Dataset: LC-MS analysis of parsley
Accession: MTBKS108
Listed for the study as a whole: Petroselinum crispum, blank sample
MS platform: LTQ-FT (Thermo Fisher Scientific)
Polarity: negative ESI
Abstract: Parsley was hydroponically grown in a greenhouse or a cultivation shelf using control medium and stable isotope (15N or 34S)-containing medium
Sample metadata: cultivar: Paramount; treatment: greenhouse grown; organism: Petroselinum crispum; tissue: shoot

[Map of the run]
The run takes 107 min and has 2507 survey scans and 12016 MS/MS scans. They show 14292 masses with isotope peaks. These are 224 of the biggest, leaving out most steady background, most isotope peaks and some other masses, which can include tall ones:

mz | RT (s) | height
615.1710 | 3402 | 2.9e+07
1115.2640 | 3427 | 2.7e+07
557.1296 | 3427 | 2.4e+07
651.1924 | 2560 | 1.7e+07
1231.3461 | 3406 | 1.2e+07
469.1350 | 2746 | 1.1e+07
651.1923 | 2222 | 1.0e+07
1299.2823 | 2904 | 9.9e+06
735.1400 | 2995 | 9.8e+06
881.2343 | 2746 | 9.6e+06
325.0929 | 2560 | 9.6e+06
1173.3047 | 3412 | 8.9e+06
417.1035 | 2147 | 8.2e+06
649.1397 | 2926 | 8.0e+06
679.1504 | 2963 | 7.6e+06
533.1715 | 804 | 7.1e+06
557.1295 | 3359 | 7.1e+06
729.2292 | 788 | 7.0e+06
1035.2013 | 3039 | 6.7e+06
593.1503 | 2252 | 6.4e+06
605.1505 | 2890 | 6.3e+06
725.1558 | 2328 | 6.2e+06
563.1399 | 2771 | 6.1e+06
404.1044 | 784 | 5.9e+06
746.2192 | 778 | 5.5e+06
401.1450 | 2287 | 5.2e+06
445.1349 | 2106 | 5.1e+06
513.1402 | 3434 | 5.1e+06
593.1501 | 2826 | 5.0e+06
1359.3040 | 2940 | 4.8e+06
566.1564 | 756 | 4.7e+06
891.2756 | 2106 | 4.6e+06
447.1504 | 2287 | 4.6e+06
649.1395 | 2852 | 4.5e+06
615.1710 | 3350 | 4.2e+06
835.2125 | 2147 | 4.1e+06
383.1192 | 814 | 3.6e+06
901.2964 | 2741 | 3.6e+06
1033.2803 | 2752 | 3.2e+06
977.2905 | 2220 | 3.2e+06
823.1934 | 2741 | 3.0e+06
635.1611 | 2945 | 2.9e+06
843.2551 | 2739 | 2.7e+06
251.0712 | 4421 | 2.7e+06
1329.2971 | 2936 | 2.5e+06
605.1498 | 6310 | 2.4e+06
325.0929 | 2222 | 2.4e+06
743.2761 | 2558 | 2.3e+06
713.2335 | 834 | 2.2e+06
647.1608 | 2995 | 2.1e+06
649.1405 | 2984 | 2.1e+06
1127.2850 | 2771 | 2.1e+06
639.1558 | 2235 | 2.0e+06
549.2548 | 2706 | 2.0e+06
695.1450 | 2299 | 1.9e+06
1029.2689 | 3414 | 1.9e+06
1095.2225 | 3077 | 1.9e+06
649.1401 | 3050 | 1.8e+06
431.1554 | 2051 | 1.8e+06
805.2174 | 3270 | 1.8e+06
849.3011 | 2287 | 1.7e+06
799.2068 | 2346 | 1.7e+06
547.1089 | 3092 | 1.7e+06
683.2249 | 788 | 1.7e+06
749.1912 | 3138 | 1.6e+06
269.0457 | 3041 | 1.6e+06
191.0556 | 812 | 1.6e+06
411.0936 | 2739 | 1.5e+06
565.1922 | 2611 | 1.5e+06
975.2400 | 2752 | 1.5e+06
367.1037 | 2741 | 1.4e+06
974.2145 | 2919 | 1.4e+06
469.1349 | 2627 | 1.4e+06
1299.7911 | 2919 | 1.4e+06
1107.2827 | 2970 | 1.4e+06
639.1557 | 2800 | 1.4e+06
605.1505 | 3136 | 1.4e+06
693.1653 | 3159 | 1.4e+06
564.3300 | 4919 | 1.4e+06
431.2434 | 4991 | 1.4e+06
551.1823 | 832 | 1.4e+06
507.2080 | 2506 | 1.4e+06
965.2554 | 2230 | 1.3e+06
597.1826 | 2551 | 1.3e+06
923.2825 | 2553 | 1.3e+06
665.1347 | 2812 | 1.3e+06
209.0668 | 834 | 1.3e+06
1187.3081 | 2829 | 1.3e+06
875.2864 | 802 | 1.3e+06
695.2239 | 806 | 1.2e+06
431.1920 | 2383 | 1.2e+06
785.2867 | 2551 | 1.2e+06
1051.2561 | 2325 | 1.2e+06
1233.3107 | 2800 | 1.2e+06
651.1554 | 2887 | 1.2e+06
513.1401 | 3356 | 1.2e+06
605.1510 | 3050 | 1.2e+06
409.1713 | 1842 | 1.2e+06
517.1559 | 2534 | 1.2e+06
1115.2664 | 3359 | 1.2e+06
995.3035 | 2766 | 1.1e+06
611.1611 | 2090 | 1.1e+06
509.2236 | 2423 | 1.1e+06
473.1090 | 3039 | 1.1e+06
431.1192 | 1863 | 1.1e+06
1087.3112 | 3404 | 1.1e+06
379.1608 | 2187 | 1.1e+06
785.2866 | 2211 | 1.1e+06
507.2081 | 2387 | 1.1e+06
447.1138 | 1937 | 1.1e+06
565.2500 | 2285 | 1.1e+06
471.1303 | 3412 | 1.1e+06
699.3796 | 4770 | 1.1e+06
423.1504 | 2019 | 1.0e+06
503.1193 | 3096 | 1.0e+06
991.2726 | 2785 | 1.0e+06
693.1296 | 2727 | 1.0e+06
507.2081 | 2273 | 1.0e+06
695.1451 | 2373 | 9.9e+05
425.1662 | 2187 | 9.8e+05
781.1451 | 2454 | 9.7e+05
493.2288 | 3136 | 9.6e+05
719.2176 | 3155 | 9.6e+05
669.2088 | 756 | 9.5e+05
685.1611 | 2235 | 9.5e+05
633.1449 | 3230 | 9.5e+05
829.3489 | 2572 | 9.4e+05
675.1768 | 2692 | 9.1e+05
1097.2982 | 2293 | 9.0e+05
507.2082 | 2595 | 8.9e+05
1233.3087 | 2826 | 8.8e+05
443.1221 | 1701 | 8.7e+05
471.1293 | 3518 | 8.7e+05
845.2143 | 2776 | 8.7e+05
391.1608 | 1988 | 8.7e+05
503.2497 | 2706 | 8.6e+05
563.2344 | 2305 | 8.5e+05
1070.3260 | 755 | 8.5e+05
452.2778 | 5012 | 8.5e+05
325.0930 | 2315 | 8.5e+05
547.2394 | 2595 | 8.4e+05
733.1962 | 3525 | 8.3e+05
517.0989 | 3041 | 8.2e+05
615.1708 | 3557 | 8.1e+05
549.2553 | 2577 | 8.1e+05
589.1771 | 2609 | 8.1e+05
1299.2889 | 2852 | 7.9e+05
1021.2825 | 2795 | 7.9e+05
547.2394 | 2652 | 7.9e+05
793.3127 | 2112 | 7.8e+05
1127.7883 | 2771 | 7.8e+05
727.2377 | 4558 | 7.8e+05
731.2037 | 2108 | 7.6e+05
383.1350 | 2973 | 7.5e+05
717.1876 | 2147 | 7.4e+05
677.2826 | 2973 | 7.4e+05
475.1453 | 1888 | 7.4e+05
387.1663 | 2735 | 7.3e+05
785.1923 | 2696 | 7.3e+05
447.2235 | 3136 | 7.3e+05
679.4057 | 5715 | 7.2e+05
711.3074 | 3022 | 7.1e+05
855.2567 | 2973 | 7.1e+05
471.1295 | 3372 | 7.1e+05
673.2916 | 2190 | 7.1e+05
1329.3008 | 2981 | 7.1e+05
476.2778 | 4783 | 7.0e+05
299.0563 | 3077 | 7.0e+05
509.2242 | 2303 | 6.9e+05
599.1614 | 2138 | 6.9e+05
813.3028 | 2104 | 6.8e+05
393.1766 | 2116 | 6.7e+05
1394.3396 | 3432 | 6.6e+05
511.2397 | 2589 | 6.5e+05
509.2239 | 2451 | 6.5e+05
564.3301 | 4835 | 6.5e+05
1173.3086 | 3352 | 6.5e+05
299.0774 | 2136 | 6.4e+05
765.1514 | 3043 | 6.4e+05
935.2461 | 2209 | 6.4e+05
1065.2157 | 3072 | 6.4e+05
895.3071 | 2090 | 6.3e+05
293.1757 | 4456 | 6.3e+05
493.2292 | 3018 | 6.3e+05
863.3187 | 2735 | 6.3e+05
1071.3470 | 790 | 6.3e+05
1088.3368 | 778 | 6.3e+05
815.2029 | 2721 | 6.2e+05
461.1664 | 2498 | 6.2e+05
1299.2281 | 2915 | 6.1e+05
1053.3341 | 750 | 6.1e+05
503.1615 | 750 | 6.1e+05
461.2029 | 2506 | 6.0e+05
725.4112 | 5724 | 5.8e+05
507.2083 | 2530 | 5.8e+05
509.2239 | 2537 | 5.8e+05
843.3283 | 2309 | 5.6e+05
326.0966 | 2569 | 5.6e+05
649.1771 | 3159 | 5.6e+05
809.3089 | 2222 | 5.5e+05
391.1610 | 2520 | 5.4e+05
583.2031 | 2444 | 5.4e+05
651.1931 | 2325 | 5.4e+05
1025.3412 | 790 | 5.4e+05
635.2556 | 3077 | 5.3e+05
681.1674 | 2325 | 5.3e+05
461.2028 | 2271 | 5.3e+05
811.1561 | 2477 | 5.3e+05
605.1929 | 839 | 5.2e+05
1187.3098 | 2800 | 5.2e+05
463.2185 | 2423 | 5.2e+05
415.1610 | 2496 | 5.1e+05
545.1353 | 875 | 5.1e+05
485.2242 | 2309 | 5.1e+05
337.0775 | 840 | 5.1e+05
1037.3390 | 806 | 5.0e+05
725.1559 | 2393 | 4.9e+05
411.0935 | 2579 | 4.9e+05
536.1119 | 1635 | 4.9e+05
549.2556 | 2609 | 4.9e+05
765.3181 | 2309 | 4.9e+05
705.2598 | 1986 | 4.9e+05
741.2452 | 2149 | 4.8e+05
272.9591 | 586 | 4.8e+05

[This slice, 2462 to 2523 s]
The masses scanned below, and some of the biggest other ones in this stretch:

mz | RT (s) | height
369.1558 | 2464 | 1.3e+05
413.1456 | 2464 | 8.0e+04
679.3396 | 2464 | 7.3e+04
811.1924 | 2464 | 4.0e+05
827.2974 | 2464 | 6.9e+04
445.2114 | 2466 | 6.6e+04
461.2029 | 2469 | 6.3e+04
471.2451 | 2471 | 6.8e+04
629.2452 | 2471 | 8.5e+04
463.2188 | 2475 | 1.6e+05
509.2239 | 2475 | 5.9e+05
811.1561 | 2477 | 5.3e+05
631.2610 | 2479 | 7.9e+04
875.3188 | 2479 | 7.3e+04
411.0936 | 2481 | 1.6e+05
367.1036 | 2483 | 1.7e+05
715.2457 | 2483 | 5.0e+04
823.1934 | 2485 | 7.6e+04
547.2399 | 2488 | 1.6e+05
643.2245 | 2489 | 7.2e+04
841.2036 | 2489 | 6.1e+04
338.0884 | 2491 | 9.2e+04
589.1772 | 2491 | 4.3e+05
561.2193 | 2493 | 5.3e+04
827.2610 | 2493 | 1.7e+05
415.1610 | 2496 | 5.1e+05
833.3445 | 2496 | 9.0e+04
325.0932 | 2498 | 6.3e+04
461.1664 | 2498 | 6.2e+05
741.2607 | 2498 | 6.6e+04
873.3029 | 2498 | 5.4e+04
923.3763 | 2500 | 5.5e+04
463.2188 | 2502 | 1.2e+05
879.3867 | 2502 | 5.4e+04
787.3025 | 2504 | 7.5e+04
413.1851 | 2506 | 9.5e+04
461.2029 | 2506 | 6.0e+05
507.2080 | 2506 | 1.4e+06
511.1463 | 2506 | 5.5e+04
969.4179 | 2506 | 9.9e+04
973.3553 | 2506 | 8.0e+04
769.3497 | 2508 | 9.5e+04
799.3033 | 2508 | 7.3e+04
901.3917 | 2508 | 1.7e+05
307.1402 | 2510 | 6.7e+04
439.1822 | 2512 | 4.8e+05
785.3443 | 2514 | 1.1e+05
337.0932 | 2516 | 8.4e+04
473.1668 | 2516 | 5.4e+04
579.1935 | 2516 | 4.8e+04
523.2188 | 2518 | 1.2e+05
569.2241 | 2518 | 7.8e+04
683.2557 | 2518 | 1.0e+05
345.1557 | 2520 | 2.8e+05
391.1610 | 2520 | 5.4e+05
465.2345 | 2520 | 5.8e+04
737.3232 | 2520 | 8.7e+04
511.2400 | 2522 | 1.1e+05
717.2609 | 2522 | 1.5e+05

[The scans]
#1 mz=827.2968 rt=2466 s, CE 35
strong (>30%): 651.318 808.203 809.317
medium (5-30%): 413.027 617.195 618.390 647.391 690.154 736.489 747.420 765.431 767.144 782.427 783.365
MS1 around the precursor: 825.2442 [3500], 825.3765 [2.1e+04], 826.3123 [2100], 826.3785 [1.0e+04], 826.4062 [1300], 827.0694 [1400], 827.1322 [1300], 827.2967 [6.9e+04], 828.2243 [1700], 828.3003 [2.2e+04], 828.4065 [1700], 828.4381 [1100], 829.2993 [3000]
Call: Ion formula probably C38H51O20-. Much of the strong signal is not assigned to this ion.

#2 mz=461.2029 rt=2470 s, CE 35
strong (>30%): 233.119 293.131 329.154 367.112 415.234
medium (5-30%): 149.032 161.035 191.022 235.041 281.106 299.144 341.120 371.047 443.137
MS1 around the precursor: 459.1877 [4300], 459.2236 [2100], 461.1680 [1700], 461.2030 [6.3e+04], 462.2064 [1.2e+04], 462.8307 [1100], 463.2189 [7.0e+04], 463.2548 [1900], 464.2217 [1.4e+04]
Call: Ion formula probably C21H33O11-. This scan alone may not settle the call. Much of the strong signal is not assigned to this ion.

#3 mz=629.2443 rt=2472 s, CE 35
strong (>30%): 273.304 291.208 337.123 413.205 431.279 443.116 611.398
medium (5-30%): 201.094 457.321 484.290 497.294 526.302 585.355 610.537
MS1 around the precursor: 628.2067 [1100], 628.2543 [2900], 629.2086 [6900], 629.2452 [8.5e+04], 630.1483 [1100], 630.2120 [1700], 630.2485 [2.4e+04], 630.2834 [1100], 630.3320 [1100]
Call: Ion formula probably C29H41O15-. This scan alone may not settle the call. Much of the strong signal is not assigned to this ion.

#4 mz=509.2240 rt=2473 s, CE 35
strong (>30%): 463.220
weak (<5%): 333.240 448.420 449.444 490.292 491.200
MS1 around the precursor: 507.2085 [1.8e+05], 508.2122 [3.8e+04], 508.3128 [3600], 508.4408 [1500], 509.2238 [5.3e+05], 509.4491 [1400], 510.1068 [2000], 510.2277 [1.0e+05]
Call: Ion formula probably C22H37O13-. (p = 0.74).
Annotated peaks: 463.220 C21H35O11-

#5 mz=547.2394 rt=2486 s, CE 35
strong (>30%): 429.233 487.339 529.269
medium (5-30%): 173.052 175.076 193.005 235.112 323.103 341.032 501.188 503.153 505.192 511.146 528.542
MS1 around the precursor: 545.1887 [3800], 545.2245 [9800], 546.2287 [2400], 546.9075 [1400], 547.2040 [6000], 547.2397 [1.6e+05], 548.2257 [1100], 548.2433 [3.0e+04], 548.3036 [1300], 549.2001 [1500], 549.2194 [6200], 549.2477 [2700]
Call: Ion formula probably C25H39O13-. This scan alone may not settle the call. Much of the strong signal is not assigned to this ion.

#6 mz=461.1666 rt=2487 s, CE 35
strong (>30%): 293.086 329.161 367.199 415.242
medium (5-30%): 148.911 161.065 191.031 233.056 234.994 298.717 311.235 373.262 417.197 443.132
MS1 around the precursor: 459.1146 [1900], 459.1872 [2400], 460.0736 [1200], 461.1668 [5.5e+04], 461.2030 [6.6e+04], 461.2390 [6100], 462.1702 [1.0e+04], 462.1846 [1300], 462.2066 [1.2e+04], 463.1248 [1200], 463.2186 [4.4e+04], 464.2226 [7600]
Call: Ion formula probably C20H29O12-. Much of the strong signal is not assigned to this ion. The spectrum may be mixed.

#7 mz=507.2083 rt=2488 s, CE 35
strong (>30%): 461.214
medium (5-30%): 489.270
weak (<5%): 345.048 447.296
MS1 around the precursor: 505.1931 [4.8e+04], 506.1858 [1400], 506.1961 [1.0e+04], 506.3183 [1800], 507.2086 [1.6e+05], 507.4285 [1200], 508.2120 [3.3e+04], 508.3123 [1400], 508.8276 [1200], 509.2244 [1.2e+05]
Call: Ion formula probably C22H35O13-. This scan alone may not settle the call. Much of the strong signal is not assigned to this ion.

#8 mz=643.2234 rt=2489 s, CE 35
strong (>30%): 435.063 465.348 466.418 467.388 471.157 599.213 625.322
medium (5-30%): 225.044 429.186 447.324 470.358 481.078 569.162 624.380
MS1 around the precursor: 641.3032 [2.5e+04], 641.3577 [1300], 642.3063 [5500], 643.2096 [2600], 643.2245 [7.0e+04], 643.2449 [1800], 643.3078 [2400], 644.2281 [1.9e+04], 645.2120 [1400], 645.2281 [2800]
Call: Ion formula probably C29H39O16-. This scan alone may not settle the call. Much of the strong signal is not assigned to this ion.

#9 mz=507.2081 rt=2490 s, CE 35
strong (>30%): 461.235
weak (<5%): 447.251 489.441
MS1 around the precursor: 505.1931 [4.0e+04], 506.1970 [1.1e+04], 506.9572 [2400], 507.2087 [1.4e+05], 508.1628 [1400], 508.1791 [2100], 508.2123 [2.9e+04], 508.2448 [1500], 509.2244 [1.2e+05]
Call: Ion formula probably C22H35O13-. This scan alone may not settle the call. Much of the strong signal is not assigned to this ion.

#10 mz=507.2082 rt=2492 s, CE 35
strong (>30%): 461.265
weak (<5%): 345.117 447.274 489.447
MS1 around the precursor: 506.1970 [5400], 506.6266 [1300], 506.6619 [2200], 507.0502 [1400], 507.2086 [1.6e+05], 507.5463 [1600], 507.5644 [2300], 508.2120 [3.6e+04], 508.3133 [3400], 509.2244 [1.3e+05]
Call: Ion formula probably C22H35O13-. This scan alone may not settle the call. Much of the strong signal is not assigned to this ion.

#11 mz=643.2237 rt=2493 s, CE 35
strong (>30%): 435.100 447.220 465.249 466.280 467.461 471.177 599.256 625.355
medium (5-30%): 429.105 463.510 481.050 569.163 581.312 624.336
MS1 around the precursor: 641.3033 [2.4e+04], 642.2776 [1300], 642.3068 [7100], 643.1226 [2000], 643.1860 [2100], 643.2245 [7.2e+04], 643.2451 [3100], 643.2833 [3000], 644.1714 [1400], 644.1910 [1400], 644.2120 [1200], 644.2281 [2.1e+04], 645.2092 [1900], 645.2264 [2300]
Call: Ion formula probably C29H39O16-. This scan alone may not settle the call. Much of the strong signal is not assigned to this ion.

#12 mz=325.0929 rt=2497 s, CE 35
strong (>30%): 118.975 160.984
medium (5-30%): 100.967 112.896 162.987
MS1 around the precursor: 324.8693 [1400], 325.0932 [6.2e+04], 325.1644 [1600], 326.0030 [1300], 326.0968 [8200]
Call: Ion formula probably C15H17O8-. This scan alone may not settle the call. Much of the strong signal is not assigned to this ion.

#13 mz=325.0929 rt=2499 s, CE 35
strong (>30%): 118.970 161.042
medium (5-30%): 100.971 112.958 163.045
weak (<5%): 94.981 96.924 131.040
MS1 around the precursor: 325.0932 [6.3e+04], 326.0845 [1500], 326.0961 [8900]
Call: Ion formula probably C15H17O8-. This scan alone may not settle the call. Much of the strong signal is not assigned to this ion.

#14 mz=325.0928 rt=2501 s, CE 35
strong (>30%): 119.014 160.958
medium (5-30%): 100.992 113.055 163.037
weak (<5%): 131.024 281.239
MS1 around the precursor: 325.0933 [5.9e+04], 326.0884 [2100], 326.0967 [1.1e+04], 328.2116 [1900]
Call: Ion formula probably C15H17O8-. This scan alone may not settle the call. Much of the strong signal is not assigned to this ion.

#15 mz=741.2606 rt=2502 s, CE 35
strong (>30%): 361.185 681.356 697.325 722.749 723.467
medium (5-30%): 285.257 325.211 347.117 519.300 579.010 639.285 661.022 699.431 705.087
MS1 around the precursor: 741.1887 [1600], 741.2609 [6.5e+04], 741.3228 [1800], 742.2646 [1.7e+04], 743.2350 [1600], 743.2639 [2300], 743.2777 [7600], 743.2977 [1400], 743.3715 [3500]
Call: Ion formula probably C34H45O18-. This scan alone may not settle the call. Much of the strong signal is not assigned to this ion.

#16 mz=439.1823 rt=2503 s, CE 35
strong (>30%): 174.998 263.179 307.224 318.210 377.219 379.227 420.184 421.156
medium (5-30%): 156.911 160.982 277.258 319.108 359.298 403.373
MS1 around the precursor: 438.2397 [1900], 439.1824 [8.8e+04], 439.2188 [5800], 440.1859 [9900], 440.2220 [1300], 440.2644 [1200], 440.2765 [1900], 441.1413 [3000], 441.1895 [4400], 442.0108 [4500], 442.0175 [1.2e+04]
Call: Ion formula probably C18H31O12-. This scan alone may not settle the call. Much of the strong signal is not assigned to this ion.

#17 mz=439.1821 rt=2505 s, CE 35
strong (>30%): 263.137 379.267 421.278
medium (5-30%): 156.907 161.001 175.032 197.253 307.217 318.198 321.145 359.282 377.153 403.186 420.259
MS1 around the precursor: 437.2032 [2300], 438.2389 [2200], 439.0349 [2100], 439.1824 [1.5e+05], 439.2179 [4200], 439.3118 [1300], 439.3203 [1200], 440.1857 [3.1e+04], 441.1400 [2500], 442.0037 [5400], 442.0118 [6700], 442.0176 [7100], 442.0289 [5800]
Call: Ion formula probably C18H31O12-. This scan alone may not settle the call. Much of the strong signal is not assigned to this ion.

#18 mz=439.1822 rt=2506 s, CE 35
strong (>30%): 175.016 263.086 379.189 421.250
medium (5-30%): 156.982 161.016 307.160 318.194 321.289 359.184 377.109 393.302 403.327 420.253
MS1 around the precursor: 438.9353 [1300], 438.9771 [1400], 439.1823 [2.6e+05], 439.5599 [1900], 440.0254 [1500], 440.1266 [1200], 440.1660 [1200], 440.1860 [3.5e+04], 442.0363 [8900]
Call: Ion formula probably C18H31O12-. This scan alone may not settle the call. Much of the strong signal is not assigned to this ion.

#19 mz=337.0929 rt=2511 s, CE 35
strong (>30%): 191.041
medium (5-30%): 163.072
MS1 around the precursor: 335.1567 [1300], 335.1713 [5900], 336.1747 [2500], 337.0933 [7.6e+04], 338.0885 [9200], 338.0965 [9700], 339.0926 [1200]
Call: Ion formula probably C16H17O8-. This scan alone may not settle the call. Much of the strong signal is not assigned to this ion.

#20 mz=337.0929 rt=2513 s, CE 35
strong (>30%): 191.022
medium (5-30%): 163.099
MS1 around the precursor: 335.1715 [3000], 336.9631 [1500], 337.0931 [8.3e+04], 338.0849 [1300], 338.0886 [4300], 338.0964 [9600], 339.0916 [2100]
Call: Ion formula probably C16H17O8-. This scan alone may not settle the call.

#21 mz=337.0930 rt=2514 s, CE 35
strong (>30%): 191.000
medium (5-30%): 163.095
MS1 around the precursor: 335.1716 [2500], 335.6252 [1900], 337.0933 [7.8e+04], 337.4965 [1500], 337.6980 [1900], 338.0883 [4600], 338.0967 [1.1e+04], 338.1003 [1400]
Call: Ion formula probably C16H17O8-. This scan alone may not settle the call.

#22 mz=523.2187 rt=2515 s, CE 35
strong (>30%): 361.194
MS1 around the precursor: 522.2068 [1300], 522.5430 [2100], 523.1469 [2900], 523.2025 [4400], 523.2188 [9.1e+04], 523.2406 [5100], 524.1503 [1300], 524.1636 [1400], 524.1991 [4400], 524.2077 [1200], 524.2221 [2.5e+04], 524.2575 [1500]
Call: Ion formula probably C26H35O11-. This scan alone may not settle the call. Much of the strong signal is not assigned to this ion.

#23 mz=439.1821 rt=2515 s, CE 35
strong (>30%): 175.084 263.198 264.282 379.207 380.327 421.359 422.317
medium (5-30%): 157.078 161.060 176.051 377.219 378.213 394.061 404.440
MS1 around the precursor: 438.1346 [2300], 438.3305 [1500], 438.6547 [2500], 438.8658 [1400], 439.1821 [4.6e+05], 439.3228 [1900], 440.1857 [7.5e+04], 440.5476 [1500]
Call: Ion formula probably C18H31O12-. This scan alone may not settle the call. Much of the strong signal is not assigned to this ion.

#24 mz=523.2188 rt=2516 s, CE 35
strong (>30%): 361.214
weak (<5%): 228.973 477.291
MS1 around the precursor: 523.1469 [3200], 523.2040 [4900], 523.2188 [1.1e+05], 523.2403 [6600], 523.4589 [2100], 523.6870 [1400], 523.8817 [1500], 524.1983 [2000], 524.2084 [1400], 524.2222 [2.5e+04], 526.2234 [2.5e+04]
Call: Ion formula probably C26H35O11-. This scan alone may not settle the call.

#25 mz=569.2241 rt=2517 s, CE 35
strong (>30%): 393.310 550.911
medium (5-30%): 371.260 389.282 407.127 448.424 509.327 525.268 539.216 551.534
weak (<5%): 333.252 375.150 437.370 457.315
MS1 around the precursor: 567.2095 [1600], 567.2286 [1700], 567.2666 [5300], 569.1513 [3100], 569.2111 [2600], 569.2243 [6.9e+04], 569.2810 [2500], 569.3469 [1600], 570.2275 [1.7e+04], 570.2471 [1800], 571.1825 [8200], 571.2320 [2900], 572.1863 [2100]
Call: Ion formula probably C27H37O13-. Another ion of the same compound would help confirm this. Much of the strong signal is not assigned to this ion.

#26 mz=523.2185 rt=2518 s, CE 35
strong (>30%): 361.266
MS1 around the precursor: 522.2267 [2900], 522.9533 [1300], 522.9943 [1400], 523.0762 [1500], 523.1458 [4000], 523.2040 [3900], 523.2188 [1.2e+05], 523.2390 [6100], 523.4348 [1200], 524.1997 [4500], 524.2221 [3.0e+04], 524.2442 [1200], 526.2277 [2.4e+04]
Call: Ion formula probably C26H35O11-. This scan alone may not settle the call. Much of the strong signal is not assigned to this ion.

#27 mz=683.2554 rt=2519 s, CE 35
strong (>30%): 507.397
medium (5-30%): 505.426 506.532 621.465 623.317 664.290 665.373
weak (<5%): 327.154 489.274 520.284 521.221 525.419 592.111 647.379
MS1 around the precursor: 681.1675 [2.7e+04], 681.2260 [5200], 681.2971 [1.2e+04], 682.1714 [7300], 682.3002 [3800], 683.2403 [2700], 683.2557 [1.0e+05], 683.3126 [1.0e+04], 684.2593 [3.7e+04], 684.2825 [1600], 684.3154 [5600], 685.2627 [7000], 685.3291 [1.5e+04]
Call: Ion formula probably C32H43O16-. Much of the strong signal is not assigned to this ion.

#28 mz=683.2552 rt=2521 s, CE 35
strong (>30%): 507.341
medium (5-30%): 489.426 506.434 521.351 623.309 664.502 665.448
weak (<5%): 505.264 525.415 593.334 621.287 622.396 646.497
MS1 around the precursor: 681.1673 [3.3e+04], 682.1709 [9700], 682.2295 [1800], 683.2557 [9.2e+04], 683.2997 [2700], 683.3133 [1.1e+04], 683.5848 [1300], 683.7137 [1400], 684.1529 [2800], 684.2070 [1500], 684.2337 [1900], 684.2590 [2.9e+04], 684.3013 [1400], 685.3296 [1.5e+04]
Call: Ion formula probably C32H43O16-. Much of the strong signal is not assigned to this ion.

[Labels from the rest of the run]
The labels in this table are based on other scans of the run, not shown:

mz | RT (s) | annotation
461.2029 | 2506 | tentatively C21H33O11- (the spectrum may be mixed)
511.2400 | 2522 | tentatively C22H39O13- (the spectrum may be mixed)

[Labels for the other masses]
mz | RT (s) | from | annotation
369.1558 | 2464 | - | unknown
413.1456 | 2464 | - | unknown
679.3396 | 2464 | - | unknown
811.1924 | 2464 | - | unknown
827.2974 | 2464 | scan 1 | tentatively C38H51O20- (the spectrum may be mixed)
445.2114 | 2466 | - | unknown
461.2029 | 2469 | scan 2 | tentatively C21H33O11- (the spectrum may be mixed)
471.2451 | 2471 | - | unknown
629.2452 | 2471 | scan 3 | tentatively C29H41O15- (the spectrum may be mixed)
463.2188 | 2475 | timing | probably an in-source fragment of the molecule that gives 509.2239 (tentatively C22H37O13-)
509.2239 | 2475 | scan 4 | tentatively C22H37O13-
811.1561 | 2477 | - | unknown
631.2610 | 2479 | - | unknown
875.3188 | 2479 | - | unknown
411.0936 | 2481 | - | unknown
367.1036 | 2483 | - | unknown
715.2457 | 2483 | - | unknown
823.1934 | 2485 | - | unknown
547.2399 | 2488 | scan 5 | tentatively C25H39O13- (the spectrum may be mixed)
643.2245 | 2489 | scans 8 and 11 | tentatively C29H39O16- (the spectrum may be mixed)
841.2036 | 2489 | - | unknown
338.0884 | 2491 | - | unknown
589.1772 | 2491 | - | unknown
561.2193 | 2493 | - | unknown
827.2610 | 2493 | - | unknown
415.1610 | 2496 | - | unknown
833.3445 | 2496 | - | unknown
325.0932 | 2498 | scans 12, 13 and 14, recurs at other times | tentatively C15H17O8- (the spectrum may be mixed) (perhaps background, or a peak's tail)
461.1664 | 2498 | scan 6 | tentatively C20H29O12- (the spectrum may be mixed)
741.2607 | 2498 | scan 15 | tentatively C34H45O18- (the spectrum may be mixed)
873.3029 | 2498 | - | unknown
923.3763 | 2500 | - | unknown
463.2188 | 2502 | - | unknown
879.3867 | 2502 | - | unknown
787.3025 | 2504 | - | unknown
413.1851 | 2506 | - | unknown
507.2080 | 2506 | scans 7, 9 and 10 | tentatively C22H35O13- (the spectrum may be mixed)
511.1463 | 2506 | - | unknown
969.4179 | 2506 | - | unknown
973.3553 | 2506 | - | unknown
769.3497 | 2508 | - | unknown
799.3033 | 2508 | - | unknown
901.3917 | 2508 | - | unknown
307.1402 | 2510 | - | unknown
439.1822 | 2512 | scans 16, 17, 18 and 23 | tentatively C18H31O12- (the spectrum may be mixed)
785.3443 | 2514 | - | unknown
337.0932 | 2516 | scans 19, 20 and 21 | tentatively C16H17O8- (the spectrum may be mixed)
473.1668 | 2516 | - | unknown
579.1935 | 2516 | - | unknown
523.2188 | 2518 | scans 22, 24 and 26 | tentatively C26H35O11- (the spectrum may be mixed)
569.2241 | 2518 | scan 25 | tentatively C27H37O13- (the spectrum may be mixed)
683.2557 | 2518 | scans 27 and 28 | tentatively C32H43O16- (the spectrum may be mixed)
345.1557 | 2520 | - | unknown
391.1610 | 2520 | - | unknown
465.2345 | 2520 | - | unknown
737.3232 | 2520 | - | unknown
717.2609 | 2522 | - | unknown